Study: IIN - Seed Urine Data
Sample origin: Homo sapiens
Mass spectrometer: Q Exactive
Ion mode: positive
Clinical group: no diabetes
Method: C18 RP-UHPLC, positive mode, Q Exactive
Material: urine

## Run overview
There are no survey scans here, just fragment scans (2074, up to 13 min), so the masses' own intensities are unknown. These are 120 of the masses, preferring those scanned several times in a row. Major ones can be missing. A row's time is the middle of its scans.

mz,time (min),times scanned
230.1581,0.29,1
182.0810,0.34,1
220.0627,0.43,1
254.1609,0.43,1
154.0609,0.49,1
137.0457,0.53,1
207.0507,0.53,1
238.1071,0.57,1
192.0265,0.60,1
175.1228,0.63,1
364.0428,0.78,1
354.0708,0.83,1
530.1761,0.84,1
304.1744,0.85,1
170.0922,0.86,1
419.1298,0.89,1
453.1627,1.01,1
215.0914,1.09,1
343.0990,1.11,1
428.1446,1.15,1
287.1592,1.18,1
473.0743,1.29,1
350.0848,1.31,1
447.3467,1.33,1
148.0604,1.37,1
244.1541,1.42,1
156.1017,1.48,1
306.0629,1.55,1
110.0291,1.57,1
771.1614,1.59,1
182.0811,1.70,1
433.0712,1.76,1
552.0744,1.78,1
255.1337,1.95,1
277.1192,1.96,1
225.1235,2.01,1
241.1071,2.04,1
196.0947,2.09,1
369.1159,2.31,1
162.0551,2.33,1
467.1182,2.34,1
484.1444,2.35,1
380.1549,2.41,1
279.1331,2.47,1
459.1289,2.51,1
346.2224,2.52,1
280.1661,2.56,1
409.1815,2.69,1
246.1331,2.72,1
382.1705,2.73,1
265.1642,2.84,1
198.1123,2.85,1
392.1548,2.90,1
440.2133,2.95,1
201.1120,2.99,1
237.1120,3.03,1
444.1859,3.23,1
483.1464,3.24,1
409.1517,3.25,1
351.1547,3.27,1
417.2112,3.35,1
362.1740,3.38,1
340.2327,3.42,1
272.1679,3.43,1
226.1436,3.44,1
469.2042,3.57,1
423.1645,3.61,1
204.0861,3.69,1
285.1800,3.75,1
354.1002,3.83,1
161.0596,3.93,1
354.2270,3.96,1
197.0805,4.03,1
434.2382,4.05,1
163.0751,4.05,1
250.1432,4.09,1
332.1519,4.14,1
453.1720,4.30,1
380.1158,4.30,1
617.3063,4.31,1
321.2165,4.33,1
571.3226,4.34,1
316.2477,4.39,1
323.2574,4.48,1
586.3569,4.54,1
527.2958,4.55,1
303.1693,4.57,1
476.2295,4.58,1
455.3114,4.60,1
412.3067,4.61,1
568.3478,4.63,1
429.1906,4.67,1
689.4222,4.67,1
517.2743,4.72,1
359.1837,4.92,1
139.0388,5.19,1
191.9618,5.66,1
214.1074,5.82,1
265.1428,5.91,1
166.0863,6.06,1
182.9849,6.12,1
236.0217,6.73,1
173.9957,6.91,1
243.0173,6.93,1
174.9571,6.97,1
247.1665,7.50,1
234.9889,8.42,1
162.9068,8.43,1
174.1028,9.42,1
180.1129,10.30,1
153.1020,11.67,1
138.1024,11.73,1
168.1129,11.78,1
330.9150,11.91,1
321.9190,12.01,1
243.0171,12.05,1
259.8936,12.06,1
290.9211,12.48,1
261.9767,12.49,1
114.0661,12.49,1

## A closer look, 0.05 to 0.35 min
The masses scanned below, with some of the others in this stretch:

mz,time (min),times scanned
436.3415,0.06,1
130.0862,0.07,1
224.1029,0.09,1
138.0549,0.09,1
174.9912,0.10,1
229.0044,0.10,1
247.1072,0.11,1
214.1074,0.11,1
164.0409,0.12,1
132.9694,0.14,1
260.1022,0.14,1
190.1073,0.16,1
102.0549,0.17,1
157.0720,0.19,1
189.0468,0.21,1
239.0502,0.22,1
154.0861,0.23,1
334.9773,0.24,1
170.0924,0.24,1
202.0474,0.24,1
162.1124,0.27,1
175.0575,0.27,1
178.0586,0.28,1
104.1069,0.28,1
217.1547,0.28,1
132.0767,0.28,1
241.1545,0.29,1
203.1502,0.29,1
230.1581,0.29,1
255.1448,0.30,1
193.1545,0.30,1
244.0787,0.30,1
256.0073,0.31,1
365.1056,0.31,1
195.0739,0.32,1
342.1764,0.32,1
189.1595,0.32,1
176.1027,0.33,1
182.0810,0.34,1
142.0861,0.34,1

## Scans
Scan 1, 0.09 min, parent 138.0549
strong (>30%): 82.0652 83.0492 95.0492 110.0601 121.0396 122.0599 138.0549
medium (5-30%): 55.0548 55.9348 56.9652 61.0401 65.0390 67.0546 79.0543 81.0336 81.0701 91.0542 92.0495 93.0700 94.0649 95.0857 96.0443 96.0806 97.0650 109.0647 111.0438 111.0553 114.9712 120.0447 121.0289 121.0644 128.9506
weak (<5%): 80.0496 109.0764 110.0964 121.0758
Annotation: Peaks explained: 110.0601 C6H8NO+, 95.0492 C6H7O+. Ion formula C7H8NO2+; adduct and structure open.

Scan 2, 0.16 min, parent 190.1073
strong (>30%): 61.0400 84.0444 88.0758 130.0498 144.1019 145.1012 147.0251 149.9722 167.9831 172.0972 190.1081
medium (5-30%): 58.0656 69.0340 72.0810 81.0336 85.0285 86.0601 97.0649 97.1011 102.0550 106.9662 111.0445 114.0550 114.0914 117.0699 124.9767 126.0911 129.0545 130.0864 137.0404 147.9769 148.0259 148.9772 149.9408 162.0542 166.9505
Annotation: Assigned product ions: 172.0972 C8H14NO3+, 144.1019 C7H14NO2+, 130.0498 C5H8NO3+, 84.0444 C4H6NO+. Ion formula C8H16NO4+; adduct and structure open.

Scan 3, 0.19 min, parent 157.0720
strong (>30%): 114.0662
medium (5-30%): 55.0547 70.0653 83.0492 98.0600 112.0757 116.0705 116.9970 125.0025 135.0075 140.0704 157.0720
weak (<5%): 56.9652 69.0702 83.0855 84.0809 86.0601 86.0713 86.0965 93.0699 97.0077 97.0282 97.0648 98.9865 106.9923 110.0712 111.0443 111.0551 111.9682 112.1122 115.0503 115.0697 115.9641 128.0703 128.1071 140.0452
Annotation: Assigned ions: 140.0452 C5H6N3O2+, 114.0662 C4H8N3O+, 86.0713 C3H8N3+, 70.0653 C4H8N+. Likely formula C5H8N4O2 ([M+H]+, ion C5H9N4O2+).

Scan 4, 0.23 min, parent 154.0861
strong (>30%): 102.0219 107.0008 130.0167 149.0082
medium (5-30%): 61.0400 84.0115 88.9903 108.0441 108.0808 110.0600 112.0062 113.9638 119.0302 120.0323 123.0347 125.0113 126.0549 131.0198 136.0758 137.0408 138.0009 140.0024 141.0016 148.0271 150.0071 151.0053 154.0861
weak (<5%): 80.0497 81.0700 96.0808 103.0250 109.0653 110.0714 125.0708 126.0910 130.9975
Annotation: Losses from the precursor: H2O to 136.0758, C2H4 to 126.0549, CH2O2 to 108.0808. Ion formula C8H12NO2+; adduct and structure open. A better scan would help confirm this. Some main peaks are unassigned, so the spectrum may be mixed.

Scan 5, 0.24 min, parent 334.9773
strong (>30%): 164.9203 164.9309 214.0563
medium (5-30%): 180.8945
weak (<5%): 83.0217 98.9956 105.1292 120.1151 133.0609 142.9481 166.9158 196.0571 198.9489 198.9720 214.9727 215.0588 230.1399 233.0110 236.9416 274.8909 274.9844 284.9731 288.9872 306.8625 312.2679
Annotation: Likely inorganic or metal-containing ion.

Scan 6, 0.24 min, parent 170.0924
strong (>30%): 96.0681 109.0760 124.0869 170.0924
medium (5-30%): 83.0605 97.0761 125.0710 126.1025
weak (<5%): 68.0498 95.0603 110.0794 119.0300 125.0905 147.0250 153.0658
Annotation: Fragments: 126.1025 C6H12N3+, 125.0710 C6H9N2O+, 124.0869 C6H10N3+, 109.0760 C6H9N2+, 97.0761 C5H9N2+, 83.0605 C4H7N2+. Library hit: 3-methylhistidine; C7H11N3O2; [M+H]+; NC(Cc1cncn1C)C(=O)O. Ambiguous: 1-Methyl-L-histidine (Cn1cnc(CC(N)C(=O)O)c1) fits too.

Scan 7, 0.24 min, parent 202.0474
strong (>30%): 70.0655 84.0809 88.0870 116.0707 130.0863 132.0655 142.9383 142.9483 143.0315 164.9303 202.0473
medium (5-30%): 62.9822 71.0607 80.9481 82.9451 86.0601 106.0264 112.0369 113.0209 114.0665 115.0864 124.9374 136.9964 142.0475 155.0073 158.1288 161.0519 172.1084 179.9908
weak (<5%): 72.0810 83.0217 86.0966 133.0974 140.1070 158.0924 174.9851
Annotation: Tentative composition C9H9NNaO3+. This ion alone may not settle the call. Some main peaks are unassigned, so the spectrum may be mixed.

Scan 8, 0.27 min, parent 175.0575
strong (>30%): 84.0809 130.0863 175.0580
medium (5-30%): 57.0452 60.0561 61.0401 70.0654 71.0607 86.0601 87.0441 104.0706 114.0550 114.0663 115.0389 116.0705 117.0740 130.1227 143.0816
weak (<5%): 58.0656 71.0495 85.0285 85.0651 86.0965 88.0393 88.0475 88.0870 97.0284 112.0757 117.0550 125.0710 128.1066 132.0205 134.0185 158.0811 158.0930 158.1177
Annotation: Low-mass fragments fit 114.0663 C4H8N3O+, 71.0607 C3H7N2+, 70.0654 C4H8N+, 57.0452 C2H5N2+. No confident formula. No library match.

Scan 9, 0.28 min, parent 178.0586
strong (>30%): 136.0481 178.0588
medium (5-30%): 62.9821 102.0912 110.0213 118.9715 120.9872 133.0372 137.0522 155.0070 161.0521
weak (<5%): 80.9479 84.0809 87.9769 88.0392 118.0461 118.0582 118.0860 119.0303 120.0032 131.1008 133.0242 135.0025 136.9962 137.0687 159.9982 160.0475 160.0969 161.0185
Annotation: Losses from the precursor: C2H2O to 136.0481, CH3NO to 133.0372. Fragments: 136.0481 C4H7N3NaO+, 133.0372 C5H6N2NaO+, 110.0213 C3H5NNaO2+. [M+Na]+ of C6H9N3O2, probably histidine, NC(Cc1c[nH]cn1)C(=O)O.
Ranked candidates for C6H9N3O2 [M+Na]+:
  histidine, NC(Cc1c[nH]cn1)C(=O)O 0.79
  NC(Cc1cn2n1C2)C(=O)O 0.03
  not listed 0.18

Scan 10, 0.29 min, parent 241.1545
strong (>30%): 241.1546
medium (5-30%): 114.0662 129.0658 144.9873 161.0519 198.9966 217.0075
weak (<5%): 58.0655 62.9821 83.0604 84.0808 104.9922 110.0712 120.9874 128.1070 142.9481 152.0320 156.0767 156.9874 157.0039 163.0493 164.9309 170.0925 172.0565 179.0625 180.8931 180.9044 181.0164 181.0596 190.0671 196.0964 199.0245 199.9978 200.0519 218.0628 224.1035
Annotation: Losses from the precursor: C2H7N to 196.0964. Tentative composition C12H21N2O3+. This spectrum alone may not be enough to confirm it.

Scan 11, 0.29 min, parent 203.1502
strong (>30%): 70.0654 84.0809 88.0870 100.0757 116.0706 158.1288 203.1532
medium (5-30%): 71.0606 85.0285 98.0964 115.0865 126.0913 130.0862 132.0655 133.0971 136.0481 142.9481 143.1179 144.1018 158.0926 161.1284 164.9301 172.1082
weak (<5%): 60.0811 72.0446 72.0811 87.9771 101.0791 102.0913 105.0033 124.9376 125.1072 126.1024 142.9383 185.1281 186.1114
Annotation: Losses from the precursor: CH5N to 172.1082, CH3NO to 158.1288. Formula candidates: C8H19N4O2+, score 0.61. The first would be C8H18N4O2 as [M+H]+. Under C8H19N4O2+: peaks explained: 158.1288 C7H16N3O+, 116.0706 C5H10NO2+, 100.0757 C5H10NO+, 88.0870 C3H10N3+, 84.0809 C5H10N+, 70.0654 C4H8N+. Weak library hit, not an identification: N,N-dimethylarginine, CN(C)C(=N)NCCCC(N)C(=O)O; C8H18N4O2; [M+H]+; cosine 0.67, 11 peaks. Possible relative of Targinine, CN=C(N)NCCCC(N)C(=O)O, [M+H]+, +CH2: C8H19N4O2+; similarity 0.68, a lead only.

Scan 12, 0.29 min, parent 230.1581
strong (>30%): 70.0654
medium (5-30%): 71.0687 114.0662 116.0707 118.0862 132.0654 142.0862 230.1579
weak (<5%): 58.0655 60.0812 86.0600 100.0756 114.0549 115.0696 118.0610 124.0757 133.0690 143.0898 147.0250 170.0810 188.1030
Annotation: Ion formula C11H21N2O3+; adduct and structure open. The selected precursor is its M+1 isotope peak.

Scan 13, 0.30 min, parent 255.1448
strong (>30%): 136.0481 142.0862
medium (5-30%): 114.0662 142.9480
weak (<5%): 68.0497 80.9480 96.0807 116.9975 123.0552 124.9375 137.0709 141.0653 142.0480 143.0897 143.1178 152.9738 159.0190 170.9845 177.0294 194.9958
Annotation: Tentative composition C11H19N4O3+.

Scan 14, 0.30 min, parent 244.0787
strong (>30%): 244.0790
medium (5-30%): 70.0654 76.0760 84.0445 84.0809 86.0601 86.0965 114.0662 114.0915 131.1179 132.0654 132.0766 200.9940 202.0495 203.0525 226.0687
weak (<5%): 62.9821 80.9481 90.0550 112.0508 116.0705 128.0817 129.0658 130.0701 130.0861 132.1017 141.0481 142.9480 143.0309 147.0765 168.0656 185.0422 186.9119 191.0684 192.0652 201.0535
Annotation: Fragments: 132.0654 C5H10NO3+, 70.0654 C4H8N+. Likely formula C8H15NO6 ([M+Na]+, ion C8H15NNaO6+).
Ranked candidates for C8H15NO6 [M+Na]+:
  N-acetylglucosamine, CC(=O)NC1C(O)OC(CO)C(O)C1O 0.06
  N-Acetyl-D-Mannosamine, CC(=O)NC(C=O)C(O)C(O)C(O)CO 0.05
  not listed 0.89

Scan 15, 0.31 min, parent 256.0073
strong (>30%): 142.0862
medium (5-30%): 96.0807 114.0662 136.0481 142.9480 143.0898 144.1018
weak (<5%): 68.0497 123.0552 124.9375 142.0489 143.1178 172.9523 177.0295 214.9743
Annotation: No confident formula. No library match.

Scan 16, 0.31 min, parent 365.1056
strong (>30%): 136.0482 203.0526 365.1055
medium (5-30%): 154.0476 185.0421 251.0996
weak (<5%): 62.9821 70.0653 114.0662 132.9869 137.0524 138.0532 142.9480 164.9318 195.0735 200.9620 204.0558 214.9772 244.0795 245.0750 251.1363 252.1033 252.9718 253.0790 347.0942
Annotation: Losses from the precursor: C6H10O5 to 203.0526, C6H12O6 to 185.0421. Fragment formulas: 203.0526 C6H12NaO6+, 185.0421 C6H10NaO5+. Likely formula C12H22O11 ([M+Na]+, ion C12H22NaO11+).

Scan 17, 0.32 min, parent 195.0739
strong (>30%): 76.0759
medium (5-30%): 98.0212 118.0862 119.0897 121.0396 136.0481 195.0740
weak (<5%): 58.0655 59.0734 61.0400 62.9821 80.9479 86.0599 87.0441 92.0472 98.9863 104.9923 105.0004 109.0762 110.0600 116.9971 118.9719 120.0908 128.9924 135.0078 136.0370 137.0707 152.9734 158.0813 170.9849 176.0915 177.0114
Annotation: Assigned ions: 121.0396 C6H5N2O+, 118.0862 C5H12NO2+, 98.0212 C2H5NNaO2+, 76.0759 C3H10NO+. Likely formula C7H12N2O3 ([M+Na]+, ion C7H12N2NaO3+).

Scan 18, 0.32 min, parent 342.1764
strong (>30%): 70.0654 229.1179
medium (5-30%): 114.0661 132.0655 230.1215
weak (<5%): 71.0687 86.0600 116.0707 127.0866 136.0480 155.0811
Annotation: Assigned product ions: 229.1179 C10H17N2O4+, 132.0655 C5H10NO3+, 114.0661 C4H8N3O+, 70.0654 C4H8N+. Tentative composition C14H24N5O5+.

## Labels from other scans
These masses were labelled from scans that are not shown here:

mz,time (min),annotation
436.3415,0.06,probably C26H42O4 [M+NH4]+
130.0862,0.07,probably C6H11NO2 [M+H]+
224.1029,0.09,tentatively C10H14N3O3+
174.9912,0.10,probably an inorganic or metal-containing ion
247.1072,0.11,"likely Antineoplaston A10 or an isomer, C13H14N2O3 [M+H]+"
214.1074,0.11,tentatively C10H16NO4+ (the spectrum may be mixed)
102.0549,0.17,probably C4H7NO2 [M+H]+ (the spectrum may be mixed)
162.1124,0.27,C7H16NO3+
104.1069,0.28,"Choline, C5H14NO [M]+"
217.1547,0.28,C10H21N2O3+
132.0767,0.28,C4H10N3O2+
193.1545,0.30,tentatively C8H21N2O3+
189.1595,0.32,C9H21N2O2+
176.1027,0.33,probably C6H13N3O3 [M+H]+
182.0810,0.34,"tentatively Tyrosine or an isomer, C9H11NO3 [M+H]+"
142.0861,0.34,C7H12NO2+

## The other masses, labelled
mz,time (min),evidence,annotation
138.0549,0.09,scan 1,C7H8NO2+
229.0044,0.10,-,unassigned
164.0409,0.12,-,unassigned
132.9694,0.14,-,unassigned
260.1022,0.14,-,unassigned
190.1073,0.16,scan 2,C8H16NO4+
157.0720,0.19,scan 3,probably C5H8N4O2 [M+H]+
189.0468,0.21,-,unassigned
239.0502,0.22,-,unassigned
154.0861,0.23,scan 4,probably C8H12NO2+ (the spectrum may be mixed)
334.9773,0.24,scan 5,probably an inorganic or metal-containing ion
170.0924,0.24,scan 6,"putatively 3-methylhistidine or an isomer, C7H11N3O2 [M+H]+"
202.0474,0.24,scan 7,tentatively C9H9NNaO3+ (the spectrum may be mixed)
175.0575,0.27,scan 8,unassigned
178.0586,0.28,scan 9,"likely histidine, C6H9N3O2 [M+Na]+"
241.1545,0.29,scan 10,tentatively C12H21N2O3+
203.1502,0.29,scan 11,unassigned
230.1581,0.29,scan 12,perhaps an isotope peak of C11H21N2O3+
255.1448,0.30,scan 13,tentatively C11H19N4O3+
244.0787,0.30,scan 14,probably C8H15NO6 [M+Na]+
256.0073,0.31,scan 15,unassigned
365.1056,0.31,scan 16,probably C12H22O11 [M+Na]+
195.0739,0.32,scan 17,probably C7H12N2O3 [M+Na]+
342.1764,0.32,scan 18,tentatively C14H24N5O5+